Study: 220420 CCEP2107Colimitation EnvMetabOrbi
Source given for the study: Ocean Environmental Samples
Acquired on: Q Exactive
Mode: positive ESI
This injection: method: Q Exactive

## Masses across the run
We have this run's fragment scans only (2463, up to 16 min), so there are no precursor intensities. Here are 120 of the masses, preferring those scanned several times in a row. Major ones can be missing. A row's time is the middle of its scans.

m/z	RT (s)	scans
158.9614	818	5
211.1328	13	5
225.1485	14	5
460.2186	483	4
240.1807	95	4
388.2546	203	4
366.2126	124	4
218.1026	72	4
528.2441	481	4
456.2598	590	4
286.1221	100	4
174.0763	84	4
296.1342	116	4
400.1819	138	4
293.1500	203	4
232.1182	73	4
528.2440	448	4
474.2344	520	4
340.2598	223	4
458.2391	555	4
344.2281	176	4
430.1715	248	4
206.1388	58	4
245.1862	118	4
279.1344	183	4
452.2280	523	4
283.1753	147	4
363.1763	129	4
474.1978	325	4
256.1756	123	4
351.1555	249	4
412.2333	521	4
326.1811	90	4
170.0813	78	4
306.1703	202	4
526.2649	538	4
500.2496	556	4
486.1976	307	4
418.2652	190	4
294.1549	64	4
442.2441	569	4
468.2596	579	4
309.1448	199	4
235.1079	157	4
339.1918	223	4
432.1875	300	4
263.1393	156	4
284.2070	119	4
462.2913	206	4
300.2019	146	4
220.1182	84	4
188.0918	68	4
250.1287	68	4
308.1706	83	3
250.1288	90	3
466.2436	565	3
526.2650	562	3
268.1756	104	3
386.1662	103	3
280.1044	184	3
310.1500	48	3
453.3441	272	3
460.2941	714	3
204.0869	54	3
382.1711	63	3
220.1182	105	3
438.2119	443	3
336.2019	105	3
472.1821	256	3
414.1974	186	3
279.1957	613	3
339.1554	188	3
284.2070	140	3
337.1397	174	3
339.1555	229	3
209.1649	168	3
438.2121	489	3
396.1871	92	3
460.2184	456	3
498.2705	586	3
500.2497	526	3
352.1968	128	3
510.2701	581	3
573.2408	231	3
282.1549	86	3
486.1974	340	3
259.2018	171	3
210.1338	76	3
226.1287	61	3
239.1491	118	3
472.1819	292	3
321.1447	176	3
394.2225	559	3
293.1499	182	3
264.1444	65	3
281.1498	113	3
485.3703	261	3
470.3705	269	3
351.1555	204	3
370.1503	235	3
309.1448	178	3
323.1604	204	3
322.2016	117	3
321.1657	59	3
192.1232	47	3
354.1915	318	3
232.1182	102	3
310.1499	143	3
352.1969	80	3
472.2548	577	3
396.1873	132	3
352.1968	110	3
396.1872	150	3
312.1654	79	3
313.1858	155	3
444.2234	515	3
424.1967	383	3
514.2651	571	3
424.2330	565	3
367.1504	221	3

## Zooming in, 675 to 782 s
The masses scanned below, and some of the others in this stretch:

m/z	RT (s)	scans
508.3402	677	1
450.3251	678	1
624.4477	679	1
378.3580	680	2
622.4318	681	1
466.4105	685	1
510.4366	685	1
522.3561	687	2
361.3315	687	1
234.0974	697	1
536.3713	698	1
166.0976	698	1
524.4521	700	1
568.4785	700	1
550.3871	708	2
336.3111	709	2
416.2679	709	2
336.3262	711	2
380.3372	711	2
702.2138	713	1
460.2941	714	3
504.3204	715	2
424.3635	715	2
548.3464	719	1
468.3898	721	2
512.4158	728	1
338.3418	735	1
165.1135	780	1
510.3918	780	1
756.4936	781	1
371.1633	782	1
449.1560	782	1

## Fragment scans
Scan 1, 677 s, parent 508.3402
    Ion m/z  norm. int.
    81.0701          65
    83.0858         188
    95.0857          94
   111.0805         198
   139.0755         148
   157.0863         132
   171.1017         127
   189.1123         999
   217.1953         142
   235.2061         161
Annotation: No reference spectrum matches. Candidate ion formulas, none certain: C25H51NO7P+ 0.69. If right, neutral C25H50NO7P, [M+H]+. If C25H51NO7P+: assigned ions: 235.2061 C16H27O+, 217.1953 C16H25+, 189.1123 C9H17O4+, 171.1017 C9H15O3+, 157.0863 C8H13O3+, 139.0755 C8H11O2+, 111.0805 C7H11O+, 95.0857 C7H11+, 83.0858 C6H11+, 81.0701 C6H9+.

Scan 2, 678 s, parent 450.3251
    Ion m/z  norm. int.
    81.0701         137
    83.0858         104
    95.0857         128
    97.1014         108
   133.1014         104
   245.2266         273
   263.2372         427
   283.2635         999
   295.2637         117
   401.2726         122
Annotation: Best ion formula, uncertain: C23H48NO5S+. (p = 0.73).
Fragment ions: 81.0701 C6H9+; 83.0858 C6H11+; 95.0857 C7H11+; 97.1014 C7H13+; 133.1014 C10H13+; 245.2266 C18H29+; 283.2635 C18H35O2+ (C5H13NO3S lost); 295.2637 C19H35O2+; 401.2726 C22H41O4S+

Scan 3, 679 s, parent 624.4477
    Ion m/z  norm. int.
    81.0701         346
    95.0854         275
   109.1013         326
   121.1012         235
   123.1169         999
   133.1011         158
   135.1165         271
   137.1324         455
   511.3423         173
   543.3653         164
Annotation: C35H62NO8+; most likely C35H58O8 as [M+NH4]+. No structure assigned. (p = 0.83).
Fragment ions: 81.0701 C6H9+; 95.0854 C7H11+; 109.1013 C8H13+; 121.1012 C9H13+; 123.1169 C9H15+; 133.1011 C10H13+; 135.1165 C10H15+; 137.1324 C10H17+; 511.3423 C32H47O5+

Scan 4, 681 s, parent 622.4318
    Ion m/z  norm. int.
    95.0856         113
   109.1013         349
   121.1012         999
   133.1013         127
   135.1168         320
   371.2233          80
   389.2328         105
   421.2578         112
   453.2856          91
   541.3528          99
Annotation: Best ion formula, uncertain: C35H60NO8+. (p = 0.86).
Fragment ions: 95.0856 C7H11+; 109.1013 C8H13+; 121.1012 C9H13+; 133.1013 C10H13+; 135.1168 C10H15+; 389.2328 C23H33O5+; 421.2578 C24H37O6+; 453.2856 C25H41O7+ (C10H19NO lost); 541.3528 C33H49O6+

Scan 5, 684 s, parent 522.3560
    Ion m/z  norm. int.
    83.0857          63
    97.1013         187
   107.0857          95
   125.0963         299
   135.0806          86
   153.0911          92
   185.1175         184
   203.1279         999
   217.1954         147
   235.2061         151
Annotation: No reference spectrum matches. Candidate ion formulas, none certain: C26H53NO7P+ 0.77. If right, neutral C26H52NO7P, [M+H]+. If C26H53NO7P+: assigned product ions: 235.2061 C16H27O+, 217.1954 C16H25+, 203.1279 C10H19O4+, 185.1175 C10H17O3+, 153.0911 C9H13O2+, 135.0806 C9H11O+, 125.0963 C8H13O+, 107.0857 C8H11+, 97.1013 C7H13+, 83.0857 C6H11+.

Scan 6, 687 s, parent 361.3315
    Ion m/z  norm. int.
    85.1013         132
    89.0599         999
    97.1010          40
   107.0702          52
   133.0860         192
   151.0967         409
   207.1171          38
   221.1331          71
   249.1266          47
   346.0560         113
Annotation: Likely 2-[2-(2-pentadecoxyethoxy)ethoxy]ethanol, CCCCCCCCCCCCCCCOCCOCCOCCO or a close isomer (C21H44O4, [M+H]+). (p = 0.73). Likely class: Organooxygen compounds.
Fragment ions: 85.1013 C6H13+; 107.0702 C4H11O3+; 151.0967 C6H15O4+

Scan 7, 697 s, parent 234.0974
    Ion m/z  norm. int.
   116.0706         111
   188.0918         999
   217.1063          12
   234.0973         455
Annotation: C9H16NO6+; most likely C9H15NO6 as [M+H]+. No structure assigned. (p = 0.89).
Possible structures for C9H15NO6 [M+H]+ (probability): 8% 3-[bis(2-carboxyethyl)amino]propanoic acid, O=C(O)CCN(CCC(=O)O)CCC(=O)O; 4% 2-[bis(carboxymethyl)amino]-3-methylbutanoic acid, CC(C)C(C(=O)O)N(CC(=O)O)CC(=O)O; 88% none of these
Fragment ions: 116.0706 C5H10NO2+ (C4H6O4 lost); 188.0918 C8H14NO4+ (CH2O2 lost); 234.0973 C9H16NO6+ precursor

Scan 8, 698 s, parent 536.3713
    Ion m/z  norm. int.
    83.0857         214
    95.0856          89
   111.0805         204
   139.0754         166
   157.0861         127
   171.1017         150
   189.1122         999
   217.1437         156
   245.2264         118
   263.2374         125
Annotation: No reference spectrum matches. Candidate ion formulas, none certain: C27H55NO7P+ 0.70. If right, neutral C27H54NO7P, [M+H]+. If C27H55NO7P+: assigned ions: 263.2374 C18H31O+, 245.2264 C18H29+, 217.1437 C11H21O4+, 189.1122 C9H17O4+, 171.1017 C9H15O3+, 157.0861 C8H13O3+, 139.0754 C8H11O2+, 111.0805 C7H11O+, 95.0856 C7H11+, 83.0857 C6H11+.

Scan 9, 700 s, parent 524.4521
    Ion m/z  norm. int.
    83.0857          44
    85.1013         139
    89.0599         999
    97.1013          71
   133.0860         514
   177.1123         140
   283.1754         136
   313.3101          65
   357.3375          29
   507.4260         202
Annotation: [M+NH4]+ of C28H58O7; a weak lead is CCCCCCCCCCCCCCCCOCCOCCOCCOCCOCCOCCO or something close to it. (p = 0.57).
Fragment ions: 83.0857 C6H11+; 85.1013 C6H13+; 97.1013 C7H13+; 283.1754 C12H27O7+; 507.4260 C28H59O7+ (NH3 lost)

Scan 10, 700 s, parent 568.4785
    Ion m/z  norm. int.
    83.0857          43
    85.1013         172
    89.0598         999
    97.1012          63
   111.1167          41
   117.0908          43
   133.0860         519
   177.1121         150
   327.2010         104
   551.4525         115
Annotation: [M+NH4]+ of C30H62O8; a weak lead is CCCCCCCCCCCCCCCCOCCOCCOCCOCCOCCOCCOCCO or something close to it. (p = 0.70).
Fragment ions: 83.0857 C6H11+; 85.1013 C6H13+; 97.1012 C7H13+; 111.1167 C8H15+; 117.0908 C6H13O2+; 327.2010 C14H31O8+; 551.4525 C30H63O8+ (NH3 lost)

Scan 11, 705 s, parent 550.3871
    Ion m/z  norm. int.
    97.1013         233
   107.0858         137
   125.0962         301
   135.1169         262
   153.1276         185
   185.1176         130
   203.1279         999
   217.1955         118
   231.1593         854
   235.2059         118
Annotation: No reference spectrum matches. Candidate ion formulas, none certain: C28H57NO7P+ 0.80. If right, neutral C28H56NO7P, [M+H]+. If C28H57NO7P+: assigned ions: 235.2059 C16H27O+, 231.1593 C12H23O4+, 217.1955 C16H25+, 203.1279 C10H19O4+, 185.1176 C10H17O3+, 153.1276 C10H17O+, 135.1169 C10H15+, 125.0962 C8H13O+, 107.0858 C8H11+, 97.1013 C7H13+.

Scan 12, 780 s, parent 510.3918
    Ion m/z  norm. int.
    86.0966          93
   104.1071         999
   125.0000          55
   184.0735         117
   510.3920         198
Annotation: Probably LPC O-18:0, C26H56NO6P, as [M+H]+. (p = 0.76).
Fragment ions: 86.0966 C5H12N+; 104.1071 C5H14NO+; 125.0000 C2H6O4P+; 184.0735 C5H15NO4P+; 510.3920 C26H57NO6P+ precursor

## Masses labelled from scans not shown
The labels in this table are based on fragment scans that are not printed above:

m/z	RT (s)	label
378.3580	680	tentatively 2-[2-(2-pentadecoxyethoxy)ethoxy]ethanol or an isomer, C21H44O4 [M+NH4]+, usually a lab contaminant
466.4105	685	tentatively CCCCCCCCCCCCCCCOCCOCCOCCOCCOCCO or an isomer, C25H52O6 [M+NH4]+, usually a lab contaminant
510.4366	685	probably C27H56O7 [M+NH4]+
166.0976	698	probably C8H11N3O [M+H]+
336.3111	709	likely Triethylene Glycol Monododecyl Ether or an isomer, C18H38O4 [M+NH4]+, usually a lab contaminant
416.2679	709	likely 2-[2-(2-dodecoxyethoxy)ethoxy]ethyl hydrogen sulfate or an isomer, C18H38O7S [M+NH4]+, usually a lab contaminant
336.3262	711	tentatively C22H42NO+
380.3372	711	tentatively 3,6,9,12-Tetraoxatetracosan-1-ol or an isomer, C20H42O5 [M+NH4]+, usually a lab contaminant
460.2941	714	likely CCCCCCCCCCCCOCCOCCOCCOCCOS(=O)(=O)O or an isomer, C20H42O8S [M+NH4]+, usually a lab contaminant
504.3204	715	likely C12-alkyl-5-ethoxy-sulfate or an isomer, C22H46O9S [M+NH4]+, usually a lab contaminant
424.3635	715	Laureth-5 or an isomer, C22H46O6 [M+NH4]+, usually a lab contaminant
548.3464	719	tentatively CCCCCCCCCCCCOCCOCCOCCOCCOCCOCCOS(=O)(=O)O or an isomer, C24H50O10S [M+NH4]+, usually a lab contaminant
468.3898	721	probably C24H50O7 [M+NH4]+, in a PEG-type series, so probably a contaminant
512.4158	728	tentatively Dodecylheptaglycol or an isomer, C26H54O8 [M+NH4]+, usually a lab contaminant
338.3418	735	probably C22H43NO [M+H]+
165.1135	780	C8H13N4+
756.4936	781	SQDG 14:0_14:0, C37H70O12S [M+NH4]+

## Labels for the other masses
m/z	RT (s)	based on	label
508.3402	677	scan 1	unassigned
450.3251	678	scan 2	tentatively C23H48NO5S+
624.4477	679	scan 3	probably C35H58O8 [M+NH4]+
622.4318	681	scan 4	tentatively C35H60NO8+
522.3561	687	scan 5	unassigned
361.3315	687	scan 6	likely 2-[2-(2-pentadecoxyethoxy)ethoxy]ethanol or an isomer, C21H44O4 [M+H]+, usually a lab contaminant
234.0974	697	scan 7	probably C9H15NO6 [M+H]+
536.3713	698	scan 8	unassigned
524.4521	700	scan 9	tentatively CCCCCCCCCCCCCCCCOCCOCCOCCOCCOCCOCCO or an isomer, C28H58O7 [M+NH4]+, usually a lab contaminant
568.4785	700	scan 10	tentatively CCCCCCCCCCCCCCCCOCCOCCOCCOCCOCCOCCOCCO or an isomer, C30H62O8 [M+NH4]+, usually a lab contaminant
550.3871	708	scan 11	unassigned
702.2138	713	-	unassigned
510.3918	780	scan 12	likely LPC O-18:0, C26H56NO6P [M+H]+
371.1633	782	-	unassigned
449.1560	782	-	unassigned